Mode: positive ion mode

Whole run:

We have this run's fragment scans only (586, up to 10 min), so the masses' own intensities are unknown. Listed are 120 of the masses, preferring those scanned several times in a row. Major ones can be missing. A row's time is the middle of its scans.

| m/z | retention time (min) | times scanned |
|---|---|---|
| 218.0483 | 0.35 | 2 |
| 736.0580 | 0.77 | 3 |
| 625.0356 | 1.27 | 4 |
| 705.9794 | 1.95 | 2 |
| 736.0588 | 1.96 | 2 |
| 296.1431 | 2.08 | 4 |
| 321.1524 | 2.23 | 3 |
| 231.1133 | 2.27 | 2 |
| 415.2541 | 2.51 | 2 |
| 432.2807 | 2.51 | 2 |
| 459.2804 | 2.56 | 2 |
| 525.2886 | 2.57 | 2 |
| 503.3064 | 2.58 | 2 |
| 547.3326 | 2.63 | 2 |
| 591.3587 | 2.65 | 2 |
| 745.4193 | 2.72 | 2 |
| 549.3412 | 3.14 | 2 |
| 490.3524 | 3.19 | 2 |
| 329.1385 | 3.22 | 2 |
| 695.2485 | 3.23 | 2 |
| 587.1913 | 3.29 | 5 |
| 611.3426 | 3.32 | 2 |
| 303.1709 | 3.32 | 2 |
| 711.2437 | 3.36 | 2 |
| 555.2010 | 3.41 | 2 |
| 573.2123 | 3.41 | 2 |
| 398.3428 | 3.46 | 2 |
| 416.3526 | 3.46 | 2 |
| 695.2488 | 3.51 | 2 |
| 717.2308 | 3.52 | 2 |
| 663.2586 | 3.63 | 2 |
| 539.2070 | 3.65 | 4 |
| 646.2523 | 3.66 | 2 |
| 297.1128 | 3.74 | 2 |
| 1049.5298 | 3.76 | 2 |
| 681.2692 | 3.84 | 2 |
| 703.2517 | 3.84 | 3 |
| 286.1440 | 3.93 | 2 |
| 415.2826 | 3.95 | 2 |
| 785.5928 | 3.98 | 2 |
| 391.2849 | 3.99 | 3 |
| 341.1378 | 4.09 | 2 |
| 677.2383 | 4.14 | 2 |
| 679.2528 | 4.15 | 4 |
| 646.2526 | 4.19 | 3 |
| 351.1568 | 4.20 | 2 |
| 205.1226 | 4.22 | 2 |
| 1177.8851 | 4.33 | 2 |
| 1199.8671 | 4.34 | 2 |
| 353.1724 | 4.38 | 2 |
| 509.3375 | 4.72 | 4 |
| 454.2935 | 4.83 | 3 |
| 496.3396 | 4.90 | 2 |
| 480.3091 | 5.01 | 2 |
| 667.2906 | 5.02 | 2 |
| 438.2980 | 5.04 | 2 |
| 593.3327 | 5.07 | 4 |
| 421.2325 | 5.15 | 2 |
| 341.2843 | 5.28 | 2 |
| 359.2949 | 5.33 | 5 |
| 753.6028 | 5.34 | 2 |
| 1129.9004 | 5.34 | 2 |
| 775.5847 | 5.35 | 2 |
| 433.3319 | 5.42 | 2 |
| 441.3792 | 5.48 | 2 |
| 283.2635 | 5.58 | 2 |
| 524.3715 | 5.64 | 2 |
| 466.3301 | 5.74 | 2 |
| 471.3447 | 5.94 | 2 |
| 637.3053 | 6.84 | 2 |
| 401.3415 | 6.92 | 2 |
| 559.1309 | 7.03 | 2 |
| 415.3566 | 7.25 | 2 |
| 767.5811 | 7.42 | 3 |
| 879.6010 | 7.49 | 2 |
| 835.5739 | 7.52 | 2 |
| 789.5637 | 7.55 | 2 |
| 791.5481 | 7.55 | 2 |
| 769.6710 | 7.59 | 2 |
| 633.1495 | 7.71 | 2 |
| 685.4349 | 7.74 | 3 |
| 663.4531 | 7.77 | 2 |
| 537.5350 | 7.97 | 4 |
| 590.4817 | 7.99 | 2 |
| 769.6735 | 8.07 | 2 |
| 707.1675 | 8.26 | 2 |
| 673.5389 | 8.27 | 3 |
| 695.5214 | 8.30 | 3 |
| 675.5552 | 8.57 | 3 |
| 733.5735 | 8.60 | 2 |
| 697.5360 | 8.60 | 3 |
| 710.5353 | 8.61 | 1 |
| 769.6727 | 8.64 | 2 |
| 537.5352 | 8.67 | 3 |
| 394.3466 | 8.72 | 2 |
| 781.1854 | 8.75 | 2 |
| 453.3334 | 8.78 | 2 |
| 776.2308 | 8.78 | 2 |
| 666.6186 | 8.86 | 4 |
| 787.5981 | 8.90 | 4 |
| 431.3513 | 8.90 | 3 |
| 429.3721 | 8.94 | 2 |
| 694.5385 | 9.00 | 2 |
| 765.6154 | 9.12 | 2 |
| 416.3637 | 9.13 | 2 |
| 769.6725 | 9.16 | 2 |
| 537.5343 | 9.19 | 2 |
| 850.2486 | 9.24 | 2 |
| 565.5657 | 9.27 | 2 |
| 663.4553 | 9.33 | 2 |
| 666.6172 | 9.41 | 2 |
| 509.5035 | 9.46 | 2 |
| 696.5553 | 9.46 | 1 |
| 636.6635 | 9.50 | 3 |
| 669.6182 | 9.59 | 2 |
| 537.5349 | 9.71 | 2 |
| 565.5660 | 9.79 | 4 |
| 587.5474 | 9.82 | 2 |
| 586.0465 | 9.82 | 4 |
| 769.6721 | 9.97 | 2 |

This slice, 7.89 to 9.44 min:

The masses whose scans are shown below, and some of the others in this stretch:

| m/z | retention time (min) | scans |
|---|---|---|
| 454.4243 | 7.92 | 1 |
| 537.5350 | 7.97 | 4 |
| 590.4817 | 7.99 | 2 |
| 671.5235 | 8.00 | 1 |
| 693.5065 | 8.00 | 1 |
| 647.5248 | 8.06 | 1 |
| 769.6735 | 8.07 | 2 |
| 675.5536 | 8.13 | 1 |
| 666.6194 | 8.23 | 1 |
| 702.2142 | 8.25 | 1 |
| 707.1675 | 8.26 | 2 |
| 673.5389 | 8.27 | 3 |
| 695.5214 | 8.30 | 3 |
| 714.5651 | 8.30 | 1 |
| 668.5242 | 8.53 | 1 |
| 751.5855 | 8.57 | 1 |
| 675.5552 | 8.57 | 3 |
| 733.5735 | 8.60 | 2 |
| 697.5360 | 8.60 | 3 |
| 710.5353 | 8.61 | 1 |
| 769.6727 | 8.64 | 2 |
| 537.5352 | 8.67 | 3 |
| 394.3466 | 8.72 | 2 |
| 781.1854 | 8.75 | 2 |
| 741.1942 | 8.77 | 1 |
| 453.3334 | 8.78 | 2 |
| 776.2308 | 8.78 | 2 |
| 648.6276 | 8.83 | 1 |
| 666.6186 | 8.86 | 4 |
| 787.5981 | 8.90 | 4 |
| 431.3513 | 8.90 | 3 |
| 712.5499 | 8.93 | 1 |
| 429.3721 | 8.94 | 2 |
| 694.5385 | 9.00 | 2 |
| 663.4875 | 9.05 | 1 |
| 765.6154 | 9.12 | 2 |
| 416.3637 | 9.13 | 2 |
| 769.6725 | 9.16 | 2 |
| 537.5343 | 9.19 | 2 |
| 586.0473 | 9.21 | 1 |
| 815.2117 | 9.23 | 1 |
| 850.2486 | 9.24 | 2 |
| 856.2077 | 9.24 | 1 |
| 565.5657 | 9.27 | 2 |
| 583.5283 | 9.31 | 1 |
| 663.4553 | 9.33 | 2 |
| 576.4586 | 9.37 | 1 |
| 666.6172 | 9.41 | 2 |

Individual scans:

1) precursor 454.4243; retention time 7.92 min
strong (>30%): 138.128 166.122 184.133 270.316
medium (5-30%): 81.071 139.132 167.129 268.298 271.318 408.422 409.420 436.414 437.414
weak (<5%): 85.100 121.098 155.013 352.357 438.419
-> [M+H]+ of C28H55NO3; a weak lead is 10-(octadecylamino)-10-oxodecanoic acid, CCCCCCCCCCCCCCCCCCNC(=O)CCCCCCCCC(=O)O or something close to it. (p = 0.69). Class: Fatty Acyls.
Fragment ions:
  m/z 436.414 C28H54NO2+ (loss of H2O)
  m/z 408.422 C27H54NO+ (loss of CH2O2)
  m/z 352.357 C23H46NO+ (loss of C5H10O2)
  m/z 270.316 C18H40N+ (loss of C10H16O3)
  m/z 184.133 C10H18NO2+
  m/z 166.122 C10H16NO+
  m/z 138.128 C9H16N+

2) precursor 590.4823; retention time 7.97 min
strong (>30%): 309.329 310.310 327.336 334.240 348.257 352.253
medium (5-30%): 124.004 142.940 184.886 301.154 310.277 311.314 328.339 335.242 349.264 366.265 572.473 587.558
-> C33H68NO5S+; most likely C33H67NO5S as [M+H]+. No structure assigned. (p = 0.85). Class: Fatty Acyls. A better scan would help confirm this.
Fragment ions:
  m/z 572.473 C33H66NO4S+ (loss of H2O)
  m/z 352.253 C17H38NO4S+
  m/z 348.257 C18H38NO3S+
  m/z 334.240 C17H36NO3S+
  m/z 310.310 C20H40NO+

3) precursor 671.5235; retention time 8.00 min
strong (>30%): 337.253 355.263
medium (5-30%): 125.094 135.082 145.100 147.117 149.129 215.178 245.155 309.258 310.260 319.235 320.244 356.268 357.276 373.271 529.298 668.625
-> C42H71O6+; most likely C42H70O6 as [M+H]+. No structure assigned. A better scan would help confirm this. (p = 0.71).
Fragment ions:
  m/z 355.263 C24H35O2+
  m/z 337.253 C24H33O+
  m/z 309.258 C23H33+
  m/z 245.155 C16H21O2+
  m/z 147.117 C11H15+

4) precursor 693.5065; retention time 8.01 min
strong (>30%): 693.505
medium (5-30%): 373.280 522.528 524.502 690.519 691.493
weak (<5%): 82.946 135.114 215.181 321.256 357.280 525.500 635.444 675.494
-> Appears at about the same time as scan 3, and the two masses fit one molecule, C42H70O6, as [M+H]+ there and [M+Na]+ here. So this ion is probably C42H70NaO6+.

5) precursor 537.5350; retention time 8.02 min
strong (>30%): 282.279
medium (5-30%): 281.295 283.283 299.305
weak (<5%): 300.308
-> [M+H]+ of C34H68N2O2; a weak lead is N-[2-(hexadecanoylamino)ethyl]hexadecanamide, CCCCCCCCCCCCCCCC(=O)NCCNC(=O)CCCCCCCCCCCCCCC or something close to it. (p = 0.68). Class: Fatty Acyls.
Fragment ions:
  m/z 299.305 C18H39N2O+
  m/z 282.279 C18H36NO+
  m/z 281.295 C18H37N2+

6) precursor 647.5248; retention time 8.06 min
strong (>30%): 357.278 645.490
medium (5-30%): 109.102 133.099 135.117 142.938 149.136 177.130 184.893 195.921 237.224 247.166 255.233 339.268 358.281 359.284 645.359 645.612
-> Tentative composition C40H71O6+. Some main peaks are unassigned, so the spectrum may be mixed.

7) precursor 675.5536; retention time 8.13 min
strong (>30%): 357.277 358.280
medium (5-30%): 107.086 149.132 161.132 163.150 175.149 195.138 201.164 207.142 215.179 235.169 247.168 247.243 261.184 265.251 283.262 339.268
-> C42H75O6+; most likely C42H74O6 as [M+H]+. No structure assigned. (p = 0.81). Class: Steroids and steroid derivatives. A better scan would help confirm this.
Fragment ions:
  m/z 357.277 C24H37O2+
  m/z 339.268 C24H35O+
  m/z 283.262 C18H35O2+
  m/z 261.184 C17H25O2+
  m/z 247.243 C18H31+
  m/z 235.169 C15H23O2+
  m/z 215.179 C16H23+
  m/z 201.164 C15H21+
  m/z 195.138 C12H19O2+
  m/z 175.149 C13H19+
  m/z 149.132 C11H17+
  m/z 107.086 C8H11+
Ranked candidates for C42H74O6 [M+H]+:
  CCCCCCC(O)CCCCCCCCCCC(=O)OC1CCC2(C)C(CCC3C2CC(O)C2(C)C(C(C)CCC(=O)O)CCC32)C1 (in silico) 7%
  CCCCCCC(O)CCCCCCCCCCC(=O)OC1CCC2(C)C(C1)CC(O)C1C2CCC2(C)C(C(C)CCC(=O)O)CCC12 (in silico) 5%
  none of these 88%

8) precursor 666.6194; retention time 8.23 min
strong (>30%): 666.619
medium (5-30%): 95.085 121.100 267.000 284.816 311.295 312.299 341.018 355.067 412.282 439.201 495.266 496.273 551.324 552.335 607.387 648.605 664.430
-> By mass alone: 95.085 C7H11+. Formula: undetermined. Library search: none.

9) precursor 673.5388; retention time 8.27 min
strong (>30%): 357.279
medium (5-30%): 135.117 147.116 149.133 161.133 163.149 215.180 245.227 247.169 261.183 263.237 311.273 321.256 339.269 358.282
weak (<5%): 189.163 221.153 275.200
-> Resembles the [M+H]+ spectrum of *OC1CCC2(C)C(C1)CC(O)C1C2CC(O)C2(C)C(C(C)CCC(=O)O)CCC12 with * = one 18:2 acyl chain (m/z 671.5245); the precursor differs by +H2. So [M+H]+ of C42H72O6. Treat the relationship as a lead only.
Fragment ions:
  m/z 357.279 C24H37O2+
  m/z 339.269 C24H35O+
  m/z 275.200 C18H27O2+
  m/z 263.237 C18H31O+
  m/z 247.169 C16H23O2+
  m/z 245.227 C18H29+
  m/z 221.153 C14H21O2+
  m/z 215.180 C16H23+
  m/z 189.163 C14H21+
  m/z 163.149 C12H19+
  m/z 161.133 C12H17+
  m/z 149.133 C11H17+
  m/z 147.116 C11H15+

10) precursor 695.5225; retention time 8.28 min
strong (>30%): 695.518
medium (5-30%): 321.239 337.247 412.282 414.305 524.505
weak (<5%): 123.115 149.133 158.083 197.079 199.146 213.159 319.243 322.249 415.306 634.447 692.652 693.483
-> Elutes with scan 9, and together they fit one molecule, C42H72O6, as [M+H]+ there and [M+Na]+ here. So this ion is probably C42H72NaO6+.

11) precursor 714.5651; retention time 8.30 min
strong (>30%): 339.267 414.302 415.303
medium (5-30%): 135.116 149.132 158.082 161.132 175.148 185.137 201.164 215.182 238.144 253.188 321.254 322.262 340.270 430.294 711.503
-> C44H76NO6+; most likely C44H75NO6 as [M+H]+. No structure assigned. A better scan would help confirm this. (p = 0.76).
Fragment ions:
  m/z 430.294 C26H40NO4+
  m/z 414.302 C26H40NO3+
  m/z 339.267 C24H35O+
  m/z 238.144 C13H20NO3+
  m/z 201.164 C15H21+
  m/z 175.148 C13H19+
  m/z 161.132 C12H17+
  m/z 158.082 C7H12NO3+
  m/z 135.116 C10H15+
Ranked candidates for C44H75NO6 [M+H]+:
  CCCCCCC(O)CC=CCCCCCCCC(=O)OC1CCC2(C)C(CCC3C2CCC2(C)C(C(C)CCC(=O)NCC(=O)O)CCC32)C1 (in silico) 11%
  CCCCCCC(O)CC=CCCCCCCCC(=O)OC1CC2C(CCC3CCCCC32C)C2CCC(C(C)CCC(=O)NCC(=O)O)C12C (in silico) 4%
  none of these 85%

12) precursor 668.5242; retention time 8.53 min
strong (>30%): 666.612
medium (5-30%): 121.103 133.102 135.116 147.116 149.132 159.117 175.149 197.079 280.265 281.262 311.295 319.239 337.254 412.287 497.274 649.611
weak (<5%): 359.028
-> Tentative composition C42H70NO5+. Some main peaks are unassigned, so the spectrum may be mixed.

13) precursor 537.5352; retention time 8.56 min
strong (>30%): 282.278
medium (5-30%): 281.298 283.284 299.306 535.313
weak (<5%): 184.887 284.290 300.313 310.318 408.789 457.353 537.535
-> Tentative composition C34H69N2O2+. A better scan would help confirm this.

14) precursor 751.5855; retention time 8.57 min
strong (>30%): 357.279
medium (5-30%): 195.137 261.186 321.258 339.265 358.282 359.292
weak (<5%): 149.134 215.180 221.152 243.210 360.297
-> The ion is C48H79O6+. (p = 0.91). Class: Steroids and steroid derivatives. A better scan would help confirm this.
Fragment ions:
  m/z 357.279 C24H37O2+
  m/z 321.258 C24H33+
  m/z 261.186 C17H25O2+

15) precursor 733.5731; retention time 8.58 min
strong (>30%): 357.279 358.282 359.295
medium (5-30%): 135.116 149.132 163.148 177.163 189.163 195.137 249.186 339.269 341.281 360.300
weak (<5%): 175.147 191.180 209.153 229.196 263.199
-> Tentative composition C48H77O5+. (p = 0.69).
Fragment ions:
  m/z 359.295 C24H39O2+
  m/z 357.279 C24H37O2+
  m/z 339.269 C24H35O+
  m/z 263.199 C17H27O2+
  m/z 249.186 C16H25O2+
  m/z 229.196 C17H25+
  m/z 209.153 C13H21O2+
  m/z 195.137 C12H19O2+
  m/z 191.180 C14H23+
  m/z 189.163 C14H21+
  m/z 177.163 C13H21+
  m/z 163.148 C12H19+
  m/z 149.132 C11H17+
  m/z 135.116 C10H15+
Ranked candidates:
  CCC=CCC=CCC=CCC=CCC=CCCCCCCCC(=O)OC1CCC2(C)C(CCC3C2CC(O)C2(C)C(C(C)CCC(=O)O)CCC32)C1 as [M+H]+ 9%
  CC(CCC(=O)O)C1CCC2C3CCC4CC(OC(=O)CCC(C)C5CCC6C7CCC8CC(O)CCC8(C)C7CC(O)C56C)CCC4(C)C3CCC12C as [M+H-H2O]+ 8%
  CC(CCC(=O)OC1CCC2(C)C(C1)CC(O)C1C2CCC2(C)C(C(C)CCC(=O)O)CCC12)C1CCC2C3C(O)CC4CCCCC4(C)C3CCC12C as [M+H-H2O]+ 5%
  CC(CCC(=O)OC1CCC2(C)C(CCC3C2CC(O)C2(C)C(C(C)CCC(=O)O)CCC32)C1)C1CCC2C3CCC4CC(O)CCC4(C)C3CCC12C as [M+H-H2O]+ 5%
  CC(CCC(=O)OC1CCC2(C)C(C1)CC(O)C1C2CCC2(C)C(C(C)CCC(=O)O)CCC12)C1CCC2C3CCC4CC(O)CCC4(C)C3CCC12C as [M+H-H2O]+ (in silico) 4%
  none of these 69%

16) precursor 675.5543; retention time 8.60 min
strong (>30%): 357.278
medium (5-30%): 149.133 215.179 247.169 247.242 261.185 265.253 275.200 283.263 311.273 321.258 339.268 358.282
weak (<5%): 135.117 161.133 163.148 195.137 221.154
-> The ion is C42H75O6+. (p = 0.90). Class: Steroids and steroid derivatives.
Fragment ions:
  m/z 357.278 C24H37O2+
  m/z 339.268 C24H35O+
  m/z 321.258 C24H33+
  m/z 311.273 C23H35+
  m/z 283.263 C18H35O2+
  m/z 275.200 C18H27O2+
  m/z 265.253 C18H33O+
  m/z 261.185 C17H25O2+
  m/z 247.242 C18H31+
  m/z 247.169 C16H23O2+
  m/z 215.179 C16H23+
  m/z 163.148 C12H19+
  m/z 161.133 C12H17+
  m/z 149.133 C11H17+
  m/z 135.117 C10H15+

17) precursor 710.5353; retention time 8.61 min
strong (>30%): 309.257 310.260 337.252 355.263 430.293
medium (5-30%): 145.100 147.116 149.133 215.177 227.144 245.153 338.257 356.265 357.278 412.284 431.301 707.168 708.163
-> C44H72NO6+; most likely C44H71NO6 as [M+H]+. No structure assigned. (p = 0.95). Class: Steroids and steroid derivatives.
Fragment ions:
  m/z 430.293 C26H40NO4+
  m/z 412.284 C26H38NO3+
  m/z 357.278 C24H37O2+
  m/z 355.263 C24H35O2+
  m/z 337.252 C24H33O+
  m/z 309.257 C23H33+
  m/z 245.153 C16H21O2+
  m/z 227.144 C16H19O+
  m/z 149.133 C11H17+
  m/z 147.116 C11H15+
Ranked candidates for C44H71NO6 [M+H]+:
  CCCCCC=CCC=CCCCCCCCC(=O)OC1CCC2(C)C(CCC3C2CC(=O)C2(C)C(C(C)CCC(=O)NCC(=O)O)CCC32)C1 (in silico) 21%
  none of these 79%

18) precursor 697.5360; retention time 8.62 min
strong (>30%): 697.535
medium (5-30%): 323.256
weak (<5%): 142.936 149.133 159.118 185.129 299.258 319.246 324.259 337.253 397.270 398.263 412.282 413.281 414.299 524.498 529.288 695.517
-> C42H74NaO6+; most likely C42H74O6 as [M+Na]+. No structure assigned. (p = 0.72). Class: Steroids and steroid derivatives. A better scan would help confirm this.
Fragment ions:
  m/z 697.535 C42H74NaO6+ (precursor)
  m/z 397.270 C24H38NaO3+
  m/z 337.253 C24H33O+
  m/z 323.256 C18H36NaO3+
  m/z 299.258 C18H35O3+
  m/z 159.118 C12H15+
  m/z 149.133 C11H17+
Ranked candidates for C42H74O6 [M+Na]+:
  CCCCCCC(O)CCCCCCCCCCC(=O)OC1CCC2(C)C(CCC3C2CC(O)C2(C)C(C(C)CCC(=O)O)CCC32)C1 (in silico) 10%
  CCCCCCC(O)CCCCCCCCCCC(=O)OC1CCC2(C)C(C1)CC(O)C1C2CCC2(C)C(C(C)CCC(=O)O)CCC12 (in silico) 3%
  none of these 87%

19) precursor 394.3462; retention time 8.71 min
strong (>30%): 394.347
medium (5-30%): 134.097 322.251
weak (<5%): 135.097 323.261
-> [M+H]+ of C28H43N, probably DODPA, CC(C)(C)CC(C)(C)c1ccc(Nc2ccc(C(C)(C)CC(C)(C)C)cc2)cc1. (p = 0.71). Class: Benzene and substituted derivatives.
Fragment ions:
  m/z 394.347 C28H44N+ (precursor)
  m/z 323.261 C23H33N+•
  m/z 134.097 C9H12N+
Ranked candidates for C28H43N [M+H]+:
  DODPA, CC(C)(C)CC(C)(C)c1ccc(Nc2ccc(C(C)(C)CC(C)(C)C)cc2)cc1 71%
  CCCCCC(C)(C)c1ccc(Nc2ccc(C(C)(C)CCCCC)cc2)cc1 12%
  CCC(C)(C)C(C)(C)c1ccc(Nc2ccc(C(C)(C)C(C)(C)CC)cc2)cc1 4%
  none of these 13%

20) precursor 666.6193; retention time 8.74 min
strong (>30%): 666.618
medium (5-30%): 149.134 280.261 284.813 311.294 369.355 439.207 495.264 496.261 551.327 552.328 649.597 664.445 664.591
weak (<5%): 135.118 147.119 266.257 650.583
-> Tentative composition C45H80NO2+.

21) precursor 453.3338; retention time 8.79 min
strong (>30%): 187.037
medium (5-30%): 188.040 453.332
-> Tentative composition C28H46NaO3+. (p = 0.58).
Fragment ions:
  m/z 453.332 C28H46NaO3+ (precursor)
  m/z 187.037 C9H8NaO3+
Ranked candidates for C28H46O3 [M+Na]+:
  Cc1c(O)cc2c(c1C=O)OC(C)(CCCC(C)CCCC(C)CCCC(C)C)CC2 11%
  Cc1cc(O)c(C=O)c2c1OC(C)(CCCC(C)CCCC(C)CCCC(C)C)CC2 10%
  CC(=O)c1c(O)ccc2c1OC(C)(CCCC(C)CCCC(C)CCCC(C)C)CC2 6%
  CC(=O)c1cc2c(cc1O)OC(C)(CCCC(C)CCCC(C)CCCC(C)C)CC2 4%
  none of these 69%

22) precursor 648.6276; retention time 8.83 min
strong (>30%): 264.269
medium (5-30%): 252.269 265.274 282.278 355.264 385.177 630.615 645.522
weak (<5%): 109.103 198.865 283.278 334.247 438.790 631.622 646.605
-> Fragments are those of a ceramide. Mass fits Cer 18:1;O2/24:1, C42H81NO3, as [M+H]+. Double-bond positions are not determined.
Fragment ions:
  m/z 282.278 C18H36NO+
  m/z 264.269 C18H34N+
  m/z 252.269 C17H34N+

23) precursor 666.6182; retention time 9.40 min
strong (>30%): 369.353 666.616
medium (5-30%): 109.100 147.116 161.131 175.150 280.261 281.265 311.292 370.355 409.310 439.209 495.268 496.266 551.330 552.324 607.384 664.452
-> CE 18:2, C45H76O2, [M+NH4]+; cholesteryl ester by its class-specific fragments.
Fragment ions:
  m/z 666.616 C45H80NO2+ (precursor)
  m/z 369.353 C27H45+
  m/z 147.116 C11H15+

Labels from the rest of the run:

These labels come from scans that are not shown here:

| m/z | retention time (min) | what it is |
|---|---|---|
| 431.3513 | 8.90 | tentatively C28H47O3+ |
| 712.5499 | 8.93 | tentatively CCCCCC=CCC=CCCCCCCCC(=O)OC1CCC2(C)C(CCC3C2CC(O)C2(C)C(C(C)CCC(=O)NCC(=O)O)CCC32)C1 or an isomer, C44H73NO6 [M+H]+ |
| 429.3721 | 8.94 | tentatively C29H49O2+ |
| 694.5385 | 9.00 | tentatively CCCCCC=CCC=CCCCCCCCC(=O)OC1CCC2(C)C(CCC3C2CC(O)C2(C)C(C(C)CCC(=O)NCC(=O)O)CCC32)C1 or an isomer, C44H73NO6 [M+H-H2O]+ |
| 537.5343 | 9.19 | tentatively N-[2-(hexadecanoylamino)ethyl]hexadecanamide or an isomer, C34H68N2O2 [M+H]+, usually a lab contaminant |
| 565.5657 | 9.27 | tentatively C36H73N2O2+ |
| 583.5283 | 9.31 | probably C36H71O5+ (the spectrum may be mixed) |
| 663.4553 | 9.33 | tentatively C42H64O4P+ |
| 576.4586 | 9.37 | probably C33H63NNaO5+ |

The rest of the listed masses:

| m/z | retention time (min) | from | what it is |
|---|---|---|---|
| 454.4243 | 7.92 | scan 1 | tentatively 10-(octadecylamino)-10-oxodecanoic acid or an isomer, C28H55NO3 [M+H]+, usually a lab contaminant |
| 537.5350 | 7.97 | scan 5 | tentatively N-[2-(hexadecanoylamino)ethyl]hexadecanamide or an isomer, C34H68N2O2 [M+H]+, usually a lab contaminant |
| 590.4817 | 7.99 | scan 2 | probably C33H67NO5S [M+H]+ |
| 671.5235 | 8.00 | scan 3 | probably C42H70O6 [M+H]+ |
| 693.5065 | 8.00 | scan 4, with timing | probably [M+Na]+ of the molecule that gives 671.5235 (C42H70O6) |
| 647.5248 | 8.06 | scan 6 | tentatively C40H71O6+ (the spectrum may be mixed) |
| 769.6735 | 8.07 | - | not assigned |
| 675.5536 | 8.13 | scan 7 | probably C42H74O6 [M+H]+ |
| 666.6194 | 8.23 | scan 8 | not assigned |
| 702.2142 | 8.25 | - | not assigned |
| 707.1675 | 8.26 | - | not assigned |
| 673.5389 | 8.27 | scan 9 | probably C42H72O6 [M+H]+ |
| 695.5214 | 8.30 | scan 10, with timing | probably [M+Na]+ of the molecule that gives 673.5389 (C42H72O6) |
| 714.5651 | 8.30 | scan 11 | probably C44H75NO6 [M+H]+ |
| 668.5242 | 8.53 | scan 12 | tentatively C42H70NO5+ (the spectrum may be mixed) |
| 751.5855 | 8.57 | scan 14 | probably C48H79O6+ |
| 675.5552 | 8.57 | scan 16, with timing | probably [M+H]+ of the molecule that gives 697.5360 (C42H74O6) |
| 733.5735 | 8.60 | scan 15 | tentatively C48H77O5+ |
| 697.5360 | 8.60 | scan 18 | probably C42H74O6 [M+Na]+ |
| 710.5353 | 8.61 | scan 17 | probably C44H71NO6 [M+H]+ |
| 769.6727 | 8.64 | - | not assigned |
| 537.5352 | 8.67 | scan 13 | tentatively C34H69N2O2+ |
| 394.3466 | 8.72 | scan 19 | likely DODPA, C28H43N [M+H]+, usually a lab contaminant |
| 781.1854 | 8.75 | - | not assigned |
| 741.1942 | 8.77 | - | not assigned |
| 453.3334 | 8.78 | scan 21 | tentatively C28H46NaO3+ |
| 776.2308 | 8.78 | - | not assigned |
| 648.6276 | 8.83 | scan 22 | Cer 18:1;O2/24:1, C42H81NO3 [M+H]+ |
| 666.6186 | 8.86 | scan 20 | tentatively C45H80NO2+ |
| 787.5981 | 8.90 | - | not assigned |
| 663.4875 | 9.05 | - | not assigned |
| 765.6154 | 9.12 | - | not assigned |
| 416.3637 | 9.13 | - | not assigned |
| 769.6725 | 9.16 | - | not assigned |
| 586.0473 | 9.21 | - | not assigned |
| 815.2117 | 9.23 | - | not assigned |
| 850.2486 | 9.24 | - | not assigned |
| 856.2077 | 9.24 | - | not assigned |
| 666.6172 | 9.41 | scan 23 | CE 18:2, C45H76O2 [M+NH4]+ |

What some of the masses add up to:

- At 8.00 min, 2 masses probably come from one molecule, C42H70O6: 671.5235 [M+H]+ and 693.5065 [M+Na]+.
- At 8.27 min, 2 masses probably come from one molecule, C42H72O6: 673.5389 [M+H]+ and 695.5214 [M+Na]+.
- At 8.60 min, 2 masses probably come from one molecule, C42H74O6: 697.5360 [M+Na]+ and 675.5552 [M+H]+.